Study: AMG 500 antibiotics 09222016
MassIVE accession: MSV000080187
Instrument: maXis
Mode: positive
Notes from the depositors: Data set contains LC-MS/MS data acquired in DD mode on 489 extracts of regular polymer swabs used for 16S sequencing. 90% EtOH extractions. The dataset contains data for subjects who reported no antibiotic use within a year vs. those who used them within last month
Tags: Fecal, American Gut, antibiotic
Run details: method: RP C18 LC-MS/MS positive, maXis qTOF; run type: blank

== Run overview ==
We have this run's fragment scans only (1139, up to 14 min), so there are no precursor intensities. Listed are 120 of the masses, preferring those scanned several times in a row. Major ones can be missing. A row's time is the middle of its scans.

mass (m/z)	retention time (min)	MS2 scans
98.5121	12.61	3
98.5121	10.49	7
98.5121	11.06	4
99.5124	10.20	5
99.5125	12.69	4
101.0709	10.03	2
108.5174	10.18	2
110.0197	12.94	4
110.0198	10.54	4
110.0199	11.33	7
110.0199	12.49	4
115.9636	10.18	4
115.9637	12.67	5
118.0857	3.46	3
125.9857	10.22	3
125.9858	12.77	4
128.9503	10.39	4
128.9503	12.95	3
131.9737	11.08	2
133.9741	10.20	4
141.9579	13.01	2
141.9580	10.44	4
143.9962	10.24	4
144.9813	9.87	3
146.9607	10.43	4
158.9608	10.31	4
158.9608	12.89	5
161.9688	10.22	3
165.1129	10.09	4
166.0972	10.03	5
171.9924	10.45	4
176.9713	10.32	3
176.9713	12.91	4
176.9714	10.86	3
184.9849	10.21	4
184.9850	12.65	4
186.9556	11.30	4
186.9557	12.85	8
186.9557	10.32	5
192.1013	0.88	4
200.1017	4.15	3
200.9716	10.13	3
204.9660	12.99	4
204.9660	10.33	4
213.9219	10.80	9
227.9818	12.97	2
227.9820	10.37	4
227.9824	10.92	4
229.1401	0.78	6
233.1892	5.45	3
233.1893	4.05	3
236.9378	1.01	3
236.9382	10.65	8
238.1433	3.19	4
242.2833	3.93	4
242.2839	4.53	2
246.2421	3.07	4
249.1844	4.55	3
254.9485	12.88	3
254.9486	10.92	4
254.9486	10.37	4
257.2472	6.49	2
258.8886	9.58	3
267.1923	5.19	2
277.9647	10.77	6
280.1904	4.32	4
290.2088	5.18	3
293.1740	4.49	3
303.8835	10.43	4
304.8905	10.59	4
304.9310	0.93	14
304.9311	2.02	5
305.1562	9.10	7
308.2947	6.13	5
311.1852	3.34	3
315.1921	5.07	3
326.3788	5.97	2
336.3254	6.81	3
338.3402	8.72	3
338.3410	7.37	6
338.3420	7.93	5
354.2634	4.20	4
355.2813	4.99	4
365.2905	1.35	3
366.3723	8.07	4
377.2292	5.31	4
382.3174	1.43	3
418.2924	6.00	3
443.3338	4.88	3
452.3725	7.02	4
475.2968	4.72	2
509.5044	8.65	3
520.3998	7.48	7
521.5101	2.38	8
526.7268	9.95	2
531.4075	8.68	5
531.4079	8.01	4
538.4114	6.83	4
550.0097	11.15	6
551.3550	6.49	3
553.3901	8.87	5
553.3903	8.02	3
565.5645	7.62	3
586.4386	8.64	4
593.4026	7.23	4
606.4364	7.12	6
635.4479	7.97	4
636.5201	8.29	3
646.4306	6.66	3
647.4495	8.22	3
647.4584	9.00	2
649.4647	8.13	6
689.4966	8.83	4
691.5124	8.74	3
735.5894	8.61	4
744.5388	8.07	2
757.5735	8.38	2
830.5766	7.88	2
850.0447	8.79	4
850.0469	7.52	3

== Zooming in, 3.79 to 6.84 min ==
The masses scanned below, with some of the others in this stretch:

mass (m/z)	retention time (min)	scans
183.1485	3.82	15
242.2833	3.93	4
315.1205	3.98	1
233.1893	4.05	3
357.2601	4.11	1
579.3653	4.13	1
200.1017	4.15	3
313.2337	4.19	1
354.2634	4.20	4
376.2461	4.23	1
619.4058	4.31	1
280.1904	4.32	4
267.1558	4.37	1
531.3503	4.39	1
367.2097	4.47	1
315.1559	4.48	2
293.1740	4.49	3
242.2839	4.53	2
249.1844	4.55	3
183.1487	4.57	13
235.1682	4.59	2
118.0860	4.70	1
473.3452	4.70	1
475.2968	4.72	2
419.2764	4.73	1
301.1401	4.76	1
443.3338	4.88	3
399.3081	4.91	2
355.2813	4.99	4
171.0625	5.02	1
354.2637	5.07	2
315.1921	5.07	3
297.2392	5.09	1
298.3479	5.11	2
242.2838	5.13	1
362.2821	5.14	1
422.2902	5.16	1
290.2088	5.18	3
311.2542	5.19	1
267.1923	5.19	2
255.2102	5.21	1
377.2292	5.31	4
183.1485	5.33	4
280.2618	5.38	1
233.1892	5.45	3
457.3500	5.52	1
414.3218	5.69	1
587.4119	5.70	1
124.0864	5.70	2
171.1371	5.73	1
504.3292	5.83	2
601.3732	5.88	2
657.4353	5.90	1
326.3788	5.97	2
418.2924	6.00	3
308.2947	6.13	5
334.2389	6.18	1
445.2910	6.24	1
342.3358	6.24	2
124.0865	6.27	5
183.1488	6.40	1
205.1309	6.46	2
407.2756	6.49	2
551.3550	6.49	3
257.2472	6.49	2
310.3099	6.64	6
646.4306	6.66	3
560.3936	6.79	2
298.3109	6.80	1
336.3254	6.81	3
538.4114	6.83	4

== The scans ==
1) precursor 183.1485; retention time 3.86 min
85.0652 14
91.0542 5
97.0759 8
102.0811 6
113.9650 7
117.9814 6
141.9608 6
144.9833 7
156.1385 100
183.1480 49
C10H19N2O+; most likely C10H18N2O as [M+H]+. No structure assigned. Confidence 0.91.
Assigned peaks: 85.0652 C5H9O+ | 91.0542 C7H7+ | 97.0759 C5H9N2+ | 156.1385 C9H18NO+ | 183.1480 C10H19N2O+ precursor

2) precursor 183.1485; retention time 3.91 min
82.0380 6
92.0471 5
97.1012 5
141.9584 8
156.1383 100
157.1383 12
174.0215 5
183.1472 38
C10H19N2O+; most likely C10H18N2O as [M+H]+. No structure assigned. Confidence 0.97.
Assigned peaks: 97.1012 C7H13+ | 156.1383 C9H18NO+ | 183.1472 C10H19N2O+ precursor

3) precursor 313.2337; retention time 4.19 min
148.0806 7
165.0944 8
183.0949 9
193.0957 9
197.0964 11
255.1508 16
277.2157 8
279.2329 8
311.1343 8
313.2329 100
Composition C16H34NaO4+; not identified further. This ion alone may not settle the call.

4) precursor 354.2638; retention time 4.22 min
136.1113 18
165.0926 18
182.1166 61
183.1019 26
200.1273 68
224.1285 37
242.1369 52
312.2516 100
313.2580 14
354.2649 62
Composition C20H36NO4+; not identified further. Confidence 1.00.
Assigned peaks: 136.1113 C9H14N+ | 182.1166 C10H16NO2+ | 183.1019 C10H15O3+ | 200.1273 C10H18NO3+ | 224.1285 C12H18NO3+ | 242.1369 C12H20NO4+ | 312.2516 C18H34NO3+ | 354.2649 C20H36NO4+ precursor

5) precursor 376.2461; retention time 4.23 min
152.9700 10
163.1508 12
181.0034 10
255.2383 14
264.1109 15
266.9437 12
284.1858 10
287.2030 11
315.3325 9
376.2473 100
Composition C20H35NNaO4+; not identified further. This ion alone may not settle the call.

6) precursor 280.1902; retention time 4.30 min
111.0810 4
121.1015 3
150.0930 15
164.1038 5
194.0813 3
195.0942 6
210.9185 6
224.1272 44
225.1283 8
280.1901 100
C16H26NO3+; most likely C16H25NO3 as [M+H]+. No structure assigned. Confidence 0.87.
Assigned peaks: 111.0810 C7H11O+ | 121.1015 C9H13+ | 194.0813 C10H12NO3+ | 224.1272 C12H18NO3+ | 280.1901 C16H26NO3+ precursor

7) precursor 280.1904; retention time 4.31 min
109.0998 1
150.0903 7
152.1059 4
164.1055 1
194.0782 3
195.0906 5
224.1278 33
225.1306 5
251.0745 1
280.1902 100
C16H26NO3+; most likely C16H25NO3 as [M+H]+. No structure assigned. This scan alone may not settle the call. Confidence 0.81.
Assigned peaks: 150.0903 C9H12NO+ | 152.1059 C9H14NO+ | 224.1278 C12H18NO3+ | 280.1902 C16H26NO3+ precursor

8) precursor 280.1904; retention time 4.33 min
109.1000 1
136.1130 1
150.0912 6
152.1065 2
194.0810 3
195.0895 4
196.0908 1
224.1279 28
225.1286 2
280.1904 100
C16H26NO3+; most likely C16H25NO3 as [M+H]+. No structure assigned. Confidence 0.96.
Assigned peaks: 150.0912 C9H12NO+ | 152.1065 C9H14NO+ | 194.0810 C10H12NO3+ | 195.0895 C10H13NO3+• | 224.1279 C12H18NO3+ | 280.1904 C16H26NO3+ precursor

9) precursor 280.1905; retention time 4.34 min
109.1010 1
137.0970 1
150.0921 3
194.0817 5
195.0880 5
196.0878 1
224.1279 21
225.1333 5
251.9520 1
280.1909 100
C16H26NO3+; most likely C16H25NO3 as [M+H]+. No structure assigned. Confidence 0.93.
Assigned peaks: 109.1010 C8H13+ | 137.0970 C9H13O+ | 150.0921 C9H12NO+ | 194.0817 C10H12NO3+ | 195.0880 C10H13NO3+• | 224.1279 C12H18NO3+ | 280.1909 C16H26NO3+ precursor

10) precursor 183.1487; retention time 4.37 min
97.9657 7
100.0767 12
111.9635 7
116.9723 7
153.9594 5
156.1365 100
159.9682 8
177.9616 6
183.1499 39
Composition C10H19N2O+; not identified further. This scan alone may not settle the call. Much of the strong signal is not assigned to this ion.

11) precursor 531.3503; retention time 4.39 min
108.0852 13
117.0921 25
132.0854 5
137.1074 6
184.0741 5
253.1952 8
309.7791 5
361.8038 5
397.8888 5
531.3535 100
Ion formula probably C26H52NaO9+. This ion alone may not settle the call.

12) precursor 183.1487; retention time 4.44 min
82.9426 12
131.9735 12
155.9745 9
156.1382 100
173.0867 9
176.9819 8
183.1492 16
C10H19N2O+; most likely C10H18N2O as [M+H]+. No structure assigned. This scan alone may not settle the call. Confidence 0.92.
Assigned peaks: 156.1382 C9H18NO+ | 183.1492 C10H19N2O+ precursor

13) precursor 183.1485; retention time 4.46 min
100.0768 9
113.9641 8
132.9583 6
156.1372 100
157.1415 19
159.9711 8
C10H19N2O+; most likely C10H18N2O as [M+H]+. No structure assigned. This scan alone may not settle the call. Confidence 0.85.
Assigned peaks: 156.1372 C9H18NO+

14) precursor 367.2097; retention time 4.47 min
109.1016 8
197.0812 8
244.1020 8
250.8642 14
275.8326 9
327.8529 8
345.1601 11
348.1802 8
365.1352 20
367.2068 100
Ion formula probably C18H32NaO6+. This ion alone may not settle the call.

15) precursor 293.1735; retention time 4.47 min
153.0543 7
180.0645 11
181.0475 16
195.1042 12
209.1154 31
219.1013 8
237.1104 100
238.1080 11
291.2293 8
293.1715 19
C17H25O4+; most likely C17H24O4 as [M+H]+. No structure assigned. This scan alone may not settle the call. Confidence 0.75.
Assigned peaks: 153.0543 C8H9O3+ | 219.1013 C13H15O3+ | 237.1104 C13H17O4+ | 293.1715 C17H25O4+ precursor

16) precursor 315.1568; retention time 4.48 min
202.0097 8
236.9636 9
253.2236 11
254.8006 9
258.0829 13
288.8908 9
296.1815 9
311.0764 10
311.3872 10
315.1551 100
Appears at about the same time as scan 15, and the two masses fit one molecule, C17H24O4, as [M+H]+ there and [M+Na]+ here. So this ion is probably C17H24NaO4+.

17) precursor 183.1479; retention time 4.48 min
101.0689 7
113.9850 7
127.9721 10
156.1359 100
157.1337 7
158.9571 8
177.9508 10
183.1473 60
Losses from the precursor: HCN to 156.1359. Formula: undetermined. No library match.

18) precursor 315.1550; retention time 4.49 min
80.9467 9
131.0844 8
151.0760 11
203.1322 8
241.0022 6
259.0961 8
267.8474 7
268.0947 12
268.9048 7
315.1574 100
Appears at about the same time as scan 15, and the two masses fit one molecule, C17H24O4, as [M+H]+ there and [M+Na]+ here. That would make the ion C17H24NaO4+.

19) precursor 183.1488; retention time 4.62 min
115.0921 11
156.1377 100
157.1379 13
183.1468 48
C10H19N2O+; most likely C10H18N2O as [M+H]+. No structure assigned. Confidence 0.95.
Assigned peaks: 156.1377 C9H18NO+

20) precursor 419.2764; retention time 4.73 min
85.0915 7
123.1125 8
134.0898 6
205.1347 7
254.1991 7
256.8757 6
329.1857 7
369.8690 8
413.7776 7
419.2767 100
Ion formula probably C23H40NaO5+. This ion alone may not settle the call.

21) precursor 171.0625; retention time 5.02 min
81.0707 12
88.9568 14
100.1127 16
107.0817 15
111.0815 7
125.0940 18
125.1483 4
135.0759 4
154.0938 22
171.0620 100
Formula: undetermined. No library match.

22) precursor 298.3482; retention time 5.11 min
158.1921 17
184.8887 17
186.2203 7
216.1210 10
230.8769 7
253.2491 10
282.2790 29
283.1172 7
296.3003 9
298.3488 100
Ion formula probably C20H44N+. This scan alone may not settle the call.

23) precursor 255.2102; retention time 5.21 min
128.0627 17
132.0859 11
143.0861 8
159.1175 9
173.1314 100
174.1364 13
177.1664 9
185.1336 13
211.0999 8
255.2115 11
Composition C19H27+; not identified further. This scan alone may not settle the call. Confidence 0.92.
Assigned peaks: 128.0627 C10H8+• | 143.0861 C11H11+ | 159.1175 C12H15+ | 173.1314 C13H17+ | 255.2115 C19H27+ precursor
Candidates, with the chance of each: C=C1CCCC2(C)c3ccc(C(C)C)cc3CCC12 as [M+H]+: 29% | 18-Norabieta-8,11,13-trien-4-ol, CC(C)c1ccc2c(c1)CCC1C(C)(O)CCCC21C as [M+H-H2O]+: 23% | C=C1CCC(C)C2c3ccc(C(C)C)cc3CCC12 as [M+H]+: 5% | CC1=CCC2(C)c3ccc(C(C)C)cc3CCC2C1 as [M+H]+: 4% | something else: 39%

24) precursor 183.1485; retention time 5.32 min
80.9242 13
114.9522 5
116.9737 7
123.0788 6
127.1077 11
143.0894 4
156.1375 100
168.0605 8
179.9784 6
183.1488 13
Losses from the precursor: HCN to 156.1375. Ranked ion formulas (unconfirmed): C10H19N2O+, score 0.08. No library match.

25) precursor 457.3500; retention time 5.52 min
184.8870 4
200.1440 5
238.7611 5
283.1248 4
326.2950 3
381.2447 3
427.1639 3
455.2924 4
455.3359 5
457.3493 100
Ion formula probably C24H50NaO6+. This ion alone may not settle the call.

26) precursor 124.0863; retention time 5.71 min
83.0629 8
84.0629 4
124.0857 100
Composition C6H10N3+; not identified further. This scan alone may not settle the call.

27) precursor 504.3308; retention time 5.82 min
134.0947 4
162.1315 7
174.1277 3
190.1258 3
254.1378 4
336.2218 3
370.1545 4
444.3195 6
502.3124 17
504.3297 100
Formula: undetermined. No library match.

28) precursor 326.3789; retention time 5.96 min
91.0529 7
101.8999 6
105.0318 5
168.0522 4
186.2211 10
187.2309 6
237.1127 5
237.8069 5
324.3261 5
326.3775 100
Composition C22H48N+; not identified further.

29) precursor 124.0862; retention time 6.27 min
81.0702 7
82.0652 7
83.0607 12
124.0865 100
Composition C6H10N3+; not identified further. Confidence 0.95.
Assigned peaks: 82.0652 C5H8N+ | 83.0607 C4H7N2+ | 124.0865 C6H10N3+ precursor

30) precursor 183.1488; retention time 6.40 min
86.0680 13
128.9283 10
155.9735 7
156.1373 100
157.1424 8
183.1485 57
C10H19N2O+; most likely C10H18N2O as [M+H]+. No structure assigned. Confidence 0.90.
Assigned peaks: 156.1373 C9H18NO+ | 183.1485 C10H19N2O+ precursor

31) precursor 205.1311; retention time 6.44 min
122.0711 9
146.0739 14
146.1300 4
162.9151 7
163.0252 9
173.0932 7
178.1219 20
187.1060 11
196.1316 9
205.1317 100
Ion formula probably C10H18N2NaO+. This ion alone may not settle the call.

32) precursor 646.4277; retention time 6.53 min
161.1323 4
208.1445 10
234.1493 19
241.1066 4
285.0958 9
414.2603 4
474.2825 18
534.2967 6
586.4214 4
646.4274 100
Formula: undetermined. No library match.

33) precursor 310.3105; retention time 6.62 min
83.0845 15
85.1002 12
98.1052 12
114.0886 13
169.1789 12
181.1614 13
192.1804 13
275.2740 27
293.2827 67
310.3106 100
Composition C20H40NO+; not identified further. Confidence 0.96.
Assigned peaks: 83.0845 C6H11+ | 85.1002 C6H13+ | 275.2740 C20H35+ | 293.2827 C20H37O+ | 310.3106 C20H40NO+ precursor

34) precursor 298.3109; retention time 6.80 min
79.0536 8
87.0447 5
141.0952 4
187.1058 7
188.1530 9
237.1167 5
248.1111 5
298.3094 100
Ion formula probably C19H40NO+.

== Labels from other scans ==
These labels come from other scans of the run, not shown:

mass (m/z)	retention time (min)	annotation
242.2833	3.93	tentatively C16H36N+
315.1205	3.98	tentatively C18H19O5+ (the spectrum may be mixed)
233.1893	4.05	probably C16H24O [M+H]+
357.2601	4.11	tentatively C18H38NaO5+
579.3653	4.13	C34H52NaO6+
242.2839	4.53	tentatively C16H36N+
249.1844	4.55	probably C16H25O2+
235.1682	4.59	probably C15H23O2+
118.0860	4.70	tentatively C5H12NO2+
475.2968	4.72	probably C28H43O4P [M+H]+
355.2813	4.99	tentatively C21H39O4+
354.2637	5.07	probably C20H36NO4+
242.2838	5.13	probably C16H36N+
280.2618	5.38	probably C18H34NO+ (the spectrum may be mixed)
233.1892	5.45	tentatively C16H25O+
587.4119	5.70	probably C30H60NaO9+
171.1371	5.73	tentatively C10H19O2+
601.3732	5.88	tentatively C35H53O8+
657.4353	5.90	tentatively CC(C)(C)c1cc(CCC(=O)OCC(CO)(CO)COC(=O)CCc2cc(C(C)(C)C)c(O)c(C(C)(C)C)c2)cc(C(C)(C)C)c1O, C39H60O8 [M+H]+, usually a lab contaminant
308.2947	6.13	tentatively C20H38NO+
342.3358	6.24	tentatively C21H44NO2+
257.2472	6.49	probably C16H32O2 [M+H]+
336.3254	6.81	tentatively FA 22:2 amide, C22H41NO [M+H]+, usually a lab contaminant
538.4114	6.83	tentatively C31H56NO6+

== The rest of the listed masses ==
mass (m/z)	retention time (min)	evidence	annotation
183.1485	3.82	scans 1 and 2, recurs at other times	probably C10H18N2O [M+H]+ (perhaps background, or a peak's tail)
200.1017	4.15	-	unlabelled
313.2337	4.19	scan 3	probably C16H34NaO4+
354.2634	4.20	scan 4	C20H36NO4+
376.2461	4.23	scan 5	probably C20H35NNaO4+
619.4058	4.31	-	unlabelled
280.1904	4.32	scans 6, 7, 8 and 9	probably C16H25NO3 [M+H]+
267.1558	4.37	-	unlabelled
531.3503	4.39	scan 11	tentatively C26H52NaO9+
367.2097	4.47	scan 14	tentatively C18H32NaO6+
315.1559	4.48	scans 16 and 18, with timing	probably [M+Na]+ of the molecule that gives 293.1740 (C17H24O4)
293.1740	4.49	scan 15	probably C17H24O4 [M+H]+
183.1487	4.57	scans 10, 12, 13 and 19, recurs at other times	probably C10H18N2O [M+H]+ (perhaps background, or a peak's tail)
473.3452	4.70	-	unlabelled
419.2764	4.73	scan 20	tentatively C23H40NaO5+
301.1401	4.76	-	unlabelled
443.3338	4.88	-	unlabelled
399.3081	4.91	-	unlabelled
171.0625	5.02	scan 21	unlabelled
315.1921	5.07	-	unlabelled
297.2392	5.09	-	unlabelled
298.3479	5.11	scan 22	tentatively C20H44N+
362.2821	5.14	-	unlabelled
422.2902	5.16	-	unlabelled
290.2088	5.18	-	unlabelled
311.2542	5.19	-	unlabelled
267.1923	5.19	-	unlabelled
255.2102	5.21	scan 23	probably C19H27+
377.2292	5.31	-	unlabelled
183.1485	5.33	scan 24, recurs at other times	unlabelled (perhaps background, or a peak's tail)
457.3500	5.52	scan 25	tentatively C24H50NaO6+
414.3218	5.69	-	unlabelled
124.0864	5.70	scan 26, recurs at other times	probably C6H10N3+ (perhaps background, or a peak's tail)
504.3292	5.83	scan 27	unlabelled
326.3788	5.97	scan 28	probably C22H48N+
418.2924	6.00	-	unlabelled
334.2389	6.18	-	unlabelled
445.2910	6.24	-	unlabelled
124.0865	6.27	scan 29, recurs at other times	C6H10N3+ (perhaps background, or a peak's tail)
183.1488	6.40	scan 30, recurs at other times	probably C10H18N2O [M+H]+ (perhaps background, or a peak's tail)
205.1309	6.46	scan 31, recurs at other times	tentatively C10H18N2NaO+ (perhaps background, or a peak's tail)
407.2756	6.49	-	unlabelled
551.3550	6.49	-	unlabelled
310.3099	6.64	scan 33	C20H40NO+
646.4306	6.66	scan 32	unlabelled
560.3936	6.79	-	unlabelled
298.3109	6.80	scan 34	tentatively C19H40NO+

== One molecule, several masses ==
- At 4.49 min, 2 masses probably come from one molecule, C17H24O4: 293.1740 [M+H]+ and 315.1559 [M+Na]+.